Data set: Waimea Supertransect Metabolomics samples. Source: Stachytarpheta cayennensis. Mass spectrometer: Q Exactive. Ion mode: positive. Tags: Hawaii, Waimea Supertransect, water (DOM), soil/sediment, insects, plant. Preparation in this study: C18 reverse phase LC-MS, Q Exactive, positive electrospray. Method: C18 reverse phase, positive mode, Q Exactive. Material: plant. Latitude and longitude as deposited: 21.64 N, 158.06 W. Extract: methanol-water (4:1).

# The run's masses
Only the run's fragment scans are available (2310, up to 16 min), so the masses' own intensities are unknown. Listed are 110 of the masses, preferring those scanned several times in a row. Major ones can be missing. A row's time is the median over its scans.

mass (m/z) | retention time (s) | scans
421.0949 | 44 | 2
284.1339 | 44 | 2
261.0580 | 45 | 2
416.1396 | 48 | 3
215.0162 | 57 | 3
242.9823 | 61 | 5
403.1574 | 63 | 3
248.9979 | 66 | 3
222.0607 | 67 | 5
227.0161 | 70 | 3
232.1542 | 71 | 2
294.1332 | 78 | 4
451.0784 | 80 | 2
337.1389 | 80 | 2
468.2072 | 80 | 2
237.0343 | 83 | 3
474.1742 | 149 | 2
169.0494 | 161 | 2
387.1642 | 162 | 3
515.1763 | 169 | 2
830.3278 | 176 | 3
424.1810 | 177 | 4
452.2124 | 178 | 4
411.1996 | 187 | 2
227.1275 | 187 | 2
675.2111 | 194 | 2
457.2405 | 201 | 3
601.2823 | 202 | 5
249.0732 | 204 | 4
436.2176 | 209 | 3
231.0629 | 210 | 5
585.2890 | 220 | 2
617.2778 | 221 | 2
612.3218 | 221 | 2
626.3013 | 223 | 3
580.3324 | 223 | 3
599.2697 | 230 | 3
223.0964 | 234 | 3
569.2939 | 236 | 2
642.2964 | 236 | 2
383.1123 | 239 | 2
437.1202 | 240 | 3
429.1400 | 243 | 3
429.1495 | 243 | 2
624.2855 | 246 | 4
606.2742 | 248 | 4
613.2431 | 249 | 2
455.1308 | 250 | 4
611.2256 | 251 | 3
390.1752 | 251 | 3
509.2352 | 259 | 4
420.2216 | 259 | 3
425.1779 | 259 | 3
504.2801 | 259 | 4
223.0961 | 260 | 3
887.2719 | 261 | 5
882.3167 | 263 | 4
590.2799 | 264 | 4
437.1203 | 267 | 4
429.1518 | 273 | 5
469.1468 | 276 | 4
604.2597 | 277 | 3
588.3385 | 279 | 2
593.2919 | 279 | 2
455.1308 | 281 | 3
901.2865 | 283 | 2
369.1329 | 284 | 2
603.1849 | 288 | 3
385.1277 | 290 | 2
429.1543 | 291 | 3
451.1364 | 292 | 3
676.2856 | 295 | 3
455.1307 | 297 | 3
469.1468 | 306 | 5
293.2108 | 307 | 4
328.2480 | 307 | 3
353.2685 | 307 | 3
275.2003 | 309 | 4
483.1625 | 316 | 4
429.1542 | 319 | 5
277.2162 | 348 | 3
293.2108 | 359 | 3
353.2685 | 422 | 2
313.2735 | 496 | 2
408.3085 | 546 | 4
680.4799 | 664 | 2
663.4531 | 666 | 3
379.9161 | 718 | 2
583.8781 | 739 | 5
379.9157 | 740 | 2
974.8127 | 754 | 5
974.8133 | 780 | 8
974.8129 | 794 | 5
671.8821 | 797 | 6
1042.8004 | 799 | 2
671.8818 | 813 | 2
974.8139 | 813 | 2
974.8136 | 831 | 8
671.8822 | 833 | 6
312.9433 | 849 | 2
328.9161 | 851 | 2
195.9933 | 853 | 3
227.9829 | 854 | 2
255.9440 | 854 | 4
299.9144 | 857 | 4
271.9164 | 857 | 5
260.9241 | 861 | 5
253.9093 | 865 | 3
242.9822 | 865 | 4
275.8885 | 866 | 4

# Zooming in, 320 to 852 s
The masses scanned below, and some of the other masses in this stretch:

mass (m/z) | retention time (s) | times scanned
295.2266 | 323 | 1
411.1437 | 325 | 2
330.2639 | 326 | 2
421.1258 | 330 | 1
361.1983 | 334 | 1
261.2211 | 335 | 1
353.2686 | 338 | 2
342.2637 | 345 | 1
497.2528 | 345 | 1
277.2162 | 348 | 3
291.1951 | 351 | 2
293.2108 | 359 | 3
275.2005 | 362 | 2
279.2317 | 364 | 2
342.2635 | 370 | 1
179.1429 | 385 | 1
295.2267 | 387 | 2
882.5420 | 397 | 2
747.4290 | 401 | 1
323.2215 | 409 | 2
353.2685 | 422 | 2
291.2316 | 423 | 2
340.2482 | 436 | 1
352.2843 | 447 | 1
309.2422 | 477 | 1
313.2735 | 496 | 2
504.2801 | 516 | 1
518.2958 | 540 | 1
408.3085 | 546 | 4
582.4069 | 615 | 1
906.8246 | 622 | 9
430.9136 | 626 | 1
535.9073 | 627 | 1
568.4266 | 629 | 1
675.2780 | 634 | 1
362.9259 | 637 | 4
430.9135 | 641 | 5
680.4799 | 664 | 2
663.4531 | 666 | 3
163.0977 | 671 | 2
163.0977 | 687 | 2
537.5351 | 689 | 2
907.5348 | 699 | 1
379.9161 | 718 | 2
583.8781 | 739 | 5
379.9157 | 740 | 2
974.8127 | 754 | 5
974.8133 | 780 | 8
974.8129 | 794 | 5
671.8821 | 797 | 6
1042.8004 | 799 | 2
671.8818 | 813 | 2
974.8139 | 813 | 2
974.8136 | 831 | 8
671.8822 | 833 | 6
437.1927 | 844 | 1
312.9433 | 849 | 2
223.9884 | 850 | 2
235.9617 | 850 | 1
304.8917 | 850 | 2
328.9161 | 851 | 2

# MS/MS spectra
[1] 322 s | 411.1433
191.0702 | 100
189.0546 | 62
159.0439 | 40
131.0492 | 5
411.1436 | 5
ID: Best ion formula, uncertain: C23H23O7+. This ion alone may not settle the call.
Peak assignments: 131.0492 C9H7O+; 159.0439 C10H7O2+; 189.0546 C11H9O3+; 191.0702 C11H11O3+; 411.1436 C23H23O7+ precursor

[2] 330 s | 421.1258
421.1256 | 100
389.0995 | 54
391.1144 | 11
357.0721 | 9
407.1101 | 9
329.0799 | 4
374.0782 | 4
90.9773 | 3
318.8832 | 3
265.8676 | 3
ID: C22H22NaO7+; most likely C22H22O7 as [M+Na]+. No structure assigned.
Peak assignments: 389.0995 C21H18NaO6+; 391.1144 C21H20NaO6+; 407.1101 C21H20NaO7+; 421.1256 C22H22NaO7+ precursor

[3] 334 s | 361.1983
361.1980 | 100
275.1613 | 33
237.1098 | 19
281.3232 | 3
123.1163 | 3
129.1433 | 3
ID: Composition C19H30NaO5+; not identified further.
Structure candidates for C19H30O5 [M+Na]+, most likely first: 0.12 Lapiferine, CC=CC(=O)OC1CC2OC2C(O)C2(C)CCC(O)(C(C)C)C12C; 0.88 not listed
Peak assignments: 123.1163 C9H15+; 237.1098 C11H18NaO4+; 275.1613 C15H24NaO3+; 361.1980 C19H30NaO5+ precursor

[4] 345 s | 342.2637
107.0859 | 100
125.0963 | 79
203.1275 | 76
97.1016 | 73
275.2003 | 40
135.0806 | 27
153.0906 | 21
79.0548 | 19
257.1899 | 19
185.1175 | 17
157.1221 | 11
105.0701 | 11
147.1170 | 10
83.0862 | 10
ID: C19H36NO4+; most likely C19H32O4 as [M+NH4]+. No structure assigned.
Peak assignments: 79.0548 C6H7+; 83.0862 C6H11+; 97.1016 C7H13+; 105.0701 C8H9+; 107.0859 C8H11+; 125.0963 C8H13O+; 135.0806 C9H11O+; 147.1170 C11H15+; 153.0906 C9H13O2+; 157.1221 C9H17O2+; 185.1175 C10H17O3+; 203.1275 C10H19O4+; 257.1899 C18H25O+; 275.2003 C18H27O2+

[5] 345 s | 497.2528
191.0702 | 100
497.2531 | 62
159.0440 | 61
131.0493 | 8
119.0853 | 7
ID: Formula only (level 4): ion C29H37O7+; adduct uncertain.
Peak assignments: 119.0853 C9H11+; 131.0493 C9H7O+; 159.0440 C10H7O2+; 191.0702 C11H11O3+; 497.2531 C29H37O7+ precursor

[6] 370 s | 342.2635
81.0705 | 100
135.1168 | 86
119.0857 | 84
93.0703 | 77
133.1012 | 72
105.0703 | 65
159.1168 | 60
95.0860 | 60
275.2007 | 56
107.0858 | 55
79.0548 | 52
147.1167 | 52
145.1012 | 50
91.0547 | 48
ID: C19H36NO4+; most likely C19H32O4 as [M+NH4]+. No structure assigned.
Peak assignments: 79.0548 C6H7+; 81.0705 C6H9+; 91.0547 C7H7+; 93.0703 C7H9+; 95.0860 C7H11+; 105.0703 C8H9+; 107.0858 C8H11+; 119.0857 C9H11+; 133.1012 C10H13+; 135.1168 C10H15+; 145.1012 C11H13+; 147.1167 C11H15+; 159.1168 C12H15+; 275.2007 C18H27O2+

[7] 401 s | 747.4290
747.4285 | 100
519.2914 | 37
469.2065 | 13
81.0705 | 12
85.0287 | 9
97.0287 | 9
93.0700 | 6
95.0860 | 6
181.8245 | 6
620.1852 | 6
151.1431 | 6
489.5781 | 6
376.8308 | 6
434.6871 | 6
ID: Best ion formula, uncertain: C39H64NaO12+. This scan alone may not settle the call.

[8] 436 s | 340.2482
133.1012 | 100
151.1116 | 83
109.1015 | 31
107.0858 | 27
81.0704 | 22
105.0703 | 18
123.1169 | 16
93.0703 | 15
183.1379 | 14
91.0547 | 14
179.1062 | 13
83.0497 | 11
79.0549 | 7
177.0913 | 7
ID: Composition C19H34NO4+; not identified further.
Peak assignments: 79.0549 C6H7+; 81.0704 C6H9+; 83.0497 C5H7O+; 91.0547 C7H7+; 93.0703 C7H9+; 105.0703 C8H9+; 107.0858 C8H11+; 109.1015 C8H13+; 123.1169 C9H15+; 133.1012 C10H13+; 151.1116 C10H15O+; 177.0913 C11H13O2+; 179.1062 C11H15O2+; 183.1379 C11H19O2+

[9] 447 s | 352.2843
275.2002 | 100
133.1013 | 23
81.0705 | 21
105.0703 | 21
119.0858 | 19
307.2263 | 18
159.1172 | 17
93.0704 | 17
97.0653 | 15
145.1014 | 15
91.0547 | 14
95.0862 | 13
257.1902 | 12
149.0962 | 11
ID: Composition C21H38NO3+; not identified further.
Peak assignments: 81.0705 C6H9+; 91.0547 C7H7+; 93.0704 C7H9+; 95.0862 C7H11+; 97.0653 C6H9O+; 105.0703 C8H9+; 119.0858 C9H11+; 133.1013 C10H13+; 145.1014 C11H13+; 149.0962 C10H13O+; 159.1172 C12H15+; 257.1902 C18H25O+; 275.2002 C18H27O2+; 307.2263 C19H31O3+

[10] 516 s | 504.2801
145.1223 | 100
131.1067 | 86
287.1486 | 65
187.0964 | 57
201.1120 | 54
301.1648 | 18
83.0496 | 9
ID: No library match. Ranked ion formulas (unconfirmed): C24H42NO10+ 0.90. If right, neutral C24H38O10, [M+NH4]+. Assuming C24H42NO10+: fragments: 301.1648 C15H25O6+, 287.1486 C14H23O6+, 201.1120 C10H17O4+, 187.0964 C9H15O4+, 145.1223 C8H17O2+, 131.1067 C7H15O2+, 83.0496 C5H7O+.

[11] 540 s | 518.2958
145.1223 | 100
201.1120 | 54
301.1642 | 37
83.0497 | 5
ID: Best ion formula, uncertain: C25H44NO10+.
Structure candidates for C25H40O10 [M+NH4]+, most likely first: 0.16 CC(C)C1OC(=O)C(C(C)C)OC(=O)C(C(C)C)OC(=O)C(C(C)C)OC(=O)C(C(C)C)OC1=O (in silico); 0.84 not listed
Peak assignments: 83.0497 C5H7O+; 145.1223 C8H17O2+; 201.1120 C10H17O4+; 301.1642 C15H25O6+

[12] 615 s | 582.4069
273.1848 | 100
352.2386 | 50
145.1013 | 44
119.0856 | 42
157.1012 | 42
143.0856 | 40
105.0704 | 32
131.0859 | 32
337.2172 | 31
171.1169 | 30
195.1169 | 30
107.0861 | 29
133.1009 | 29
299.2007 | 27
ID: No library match. Formula: undetermined. Low-mass fragments fit 171.1169 C13H15+, 157.1012 C12H13+, 145.1013 C11H13+, 143.0856 C11H11+, 133.1009 C10H13+, 131.0859 C10H11+, 119.0856 C9H11+, 107.0861 C8H11+, 105.0704 C8H9+.

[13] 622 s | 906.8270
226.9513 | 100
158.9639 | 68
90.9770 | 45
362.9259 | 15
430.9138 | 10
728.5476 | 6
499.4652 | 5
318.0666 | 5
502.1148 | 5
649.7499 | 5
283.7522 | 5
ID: Likely salt cluster ion. This scan alone may not settle the call.

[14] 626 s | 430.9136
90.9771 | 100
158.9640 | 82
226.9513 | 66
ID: Likely salt cluster ion.

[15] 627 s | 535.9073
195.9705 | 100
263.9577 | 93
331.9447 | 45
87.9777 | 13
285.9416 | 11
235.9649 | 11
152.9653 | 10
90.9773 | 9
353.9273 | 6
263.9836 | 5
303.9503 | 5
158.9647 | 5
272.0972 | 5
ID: Likely inorganic or metal-containing ion.

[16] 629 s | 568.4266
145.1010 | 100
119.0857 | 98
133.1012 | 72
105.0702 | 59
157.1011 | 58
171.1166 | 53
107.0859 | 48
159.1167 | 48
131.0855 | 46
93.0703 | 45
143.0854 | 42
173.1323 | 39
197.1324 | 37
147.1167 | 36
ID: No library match. Ranked ion formulas (unconfirmed): C38H54N3O+ 0.10. Low-mass fragments fit 173.1323 C13H17+, 171.1166 C13H15+, 159.1167 C12H15+, 157.1011 C12H13+, 147.1167 C11H15+, 145.1010 C11H13+, 143.0854 C11H11+, 133.1012 C10H13+, 131.0855 C10H11+, 119.0857 C9H11+, 107.0859 C8H11+, 105.0702 C8H9+, 93.0703 C7H9+.

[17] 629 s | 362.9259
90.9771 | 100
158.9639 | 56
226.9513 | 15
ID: Likely salt cluster ion.

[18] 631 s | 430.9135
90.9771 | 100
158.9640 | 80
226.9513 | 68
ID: Likely salt cluster ion.

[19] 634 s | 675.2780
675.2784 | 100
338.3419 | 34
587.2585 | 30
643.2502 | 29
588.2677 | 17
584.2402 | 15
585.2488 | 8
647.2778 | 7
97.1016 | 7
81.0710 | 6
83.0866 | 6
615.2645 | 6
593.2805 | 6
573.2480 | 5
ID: Best ion formula, uncertain: C37H40N4NaO7+. This scan alone may not settle the call.

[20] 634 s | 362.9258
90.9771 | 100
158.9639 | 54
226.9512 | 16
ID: Likely salt cluster ion.

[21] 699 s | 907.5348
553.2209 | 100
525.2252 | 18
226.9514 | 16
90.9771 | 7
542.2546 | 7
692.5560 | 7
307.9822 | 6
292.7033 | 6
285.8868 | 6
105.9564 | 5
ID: Best ion formula, uncertain: C55H72N4NaO6+.
Peak assignments: 542.2546 C33H36NO6+; 553.2209 C33H30N4NaO3+

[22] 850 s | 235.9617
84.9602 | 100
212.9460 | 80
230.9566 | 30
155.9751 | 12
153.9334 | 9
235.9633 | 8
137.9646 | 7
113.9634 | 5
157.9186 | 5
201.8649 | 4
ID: Likely inorganic or metal-containing ion.

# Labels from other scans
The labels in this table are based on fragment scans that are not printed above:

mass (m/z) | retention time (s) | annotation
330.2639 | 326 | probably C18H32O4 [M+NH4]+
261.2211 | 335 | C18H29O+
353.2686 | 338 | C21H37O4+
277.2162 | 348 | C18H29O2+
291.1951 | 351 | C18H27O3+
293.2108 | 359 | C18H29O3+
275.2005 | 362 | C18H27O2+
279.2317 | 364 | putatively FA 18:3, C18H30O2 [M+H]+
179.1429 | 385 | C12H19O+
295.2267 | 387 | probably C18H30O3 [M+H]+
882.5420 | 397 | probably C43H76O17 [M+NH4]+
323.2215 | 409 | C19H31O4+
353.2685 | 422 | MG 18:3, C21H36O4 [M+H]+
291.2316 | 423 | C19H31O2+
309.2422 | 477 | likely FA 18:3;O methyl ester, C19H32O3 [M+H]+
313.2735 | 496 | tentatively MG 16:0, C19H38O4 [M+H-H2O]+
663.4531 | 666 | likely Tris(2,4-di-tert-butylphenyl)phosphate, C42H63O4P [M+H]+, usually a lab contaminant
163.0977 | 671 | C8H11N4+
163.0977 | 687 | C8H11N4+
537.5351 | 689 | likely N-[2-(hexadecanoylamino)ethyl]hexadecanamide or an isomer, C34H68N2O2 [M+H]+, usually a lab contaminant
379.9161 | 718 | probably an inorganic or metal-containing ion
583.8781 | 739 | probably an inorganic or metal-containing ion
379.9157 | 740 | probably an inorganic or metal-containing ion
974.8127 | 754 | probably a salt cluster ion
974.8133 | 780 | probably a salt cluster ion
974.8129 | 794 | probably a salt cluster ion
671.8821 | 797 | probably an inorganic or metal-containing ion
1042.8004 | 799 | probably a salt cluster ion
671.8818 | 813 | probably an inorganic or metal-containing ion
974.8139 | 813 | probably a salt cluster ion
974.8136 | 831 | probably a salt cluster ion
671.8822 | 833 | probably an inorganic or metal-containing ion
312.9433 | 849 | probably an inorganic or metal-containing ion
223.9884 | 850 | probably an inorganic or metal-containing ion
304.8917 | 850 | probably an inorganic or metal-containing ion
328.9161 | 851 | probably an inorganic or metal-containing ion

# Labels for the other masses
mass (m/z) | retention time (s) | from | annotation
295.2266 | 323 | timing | probably [M+H-H2O]+ of the molecule that gives 330.2639 (C18H32O4)
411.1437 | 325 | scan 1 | tentatively C23H23O7+
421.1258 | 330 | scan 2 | probably C22H22O7 [M+Na]+
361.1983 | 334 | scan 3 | C19H30NaO5+
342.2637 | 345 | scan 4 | probably C19H32O4 [M+NH4]+
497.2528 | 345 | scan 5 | C29H37O7+
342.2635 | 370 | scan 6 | probably C19H32O4 [M+NH4]+
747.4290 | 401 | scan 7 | tentatively C39H64NaO12+
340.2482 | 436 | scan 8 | C19H34NO4+
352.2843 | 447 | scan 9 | C21H38NO3+
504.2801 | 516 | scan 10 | unassigned
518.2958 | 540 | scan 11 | tentatively C25H44NO10+
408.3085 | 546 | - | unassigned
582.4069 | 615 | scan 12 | unassigned
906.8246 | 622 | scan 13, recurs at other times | probably a salt cluster ion (perhaps background, or a peak's tail)
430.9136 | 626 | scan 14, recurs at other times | probably a salt cluster ion (perhaps background, or a peak's tail)
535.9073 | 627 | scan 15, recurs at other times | probably an inorganic or metal-containing ion (perhaps background, or a peak's tail)
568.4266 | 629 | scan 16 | unassigned
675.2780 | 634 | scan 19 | tentatively C37H40N4NaO7+
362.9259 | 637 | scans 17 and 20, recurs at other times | probably a salt cluster ion (perhaps background, or a peak's tail)
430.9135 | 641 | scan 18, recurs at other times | probably a salt cluster ion (perhaps background, or a peak's tail)
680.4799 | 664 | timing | probably [M+NH4]+ of the molecule that gives 663.4531 (likely Tris(2,4-di-tert-butylphenyl)phosphate), usually a lab contaminant
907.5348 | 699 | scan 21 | tentatively C55H72N4NaO6+
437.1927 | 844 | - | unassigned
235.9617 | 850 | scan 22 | probably an inorganic or metal-containing ion

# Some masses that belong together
- At 326 s, 2 masses probably come from one molecule, C18H32O4: 330.2639 [M+NH4]+ and 295.2266 [M+H-H2O]+.
- At 666 s, 2 masses probably come from one molecule, likely Tris(2,4-di-tert-butylphenyl)phosphate (C42H63O4P), usually a lab contaminant: 663.4531 [M+H]+ and 680.4799 [M+NH4]+.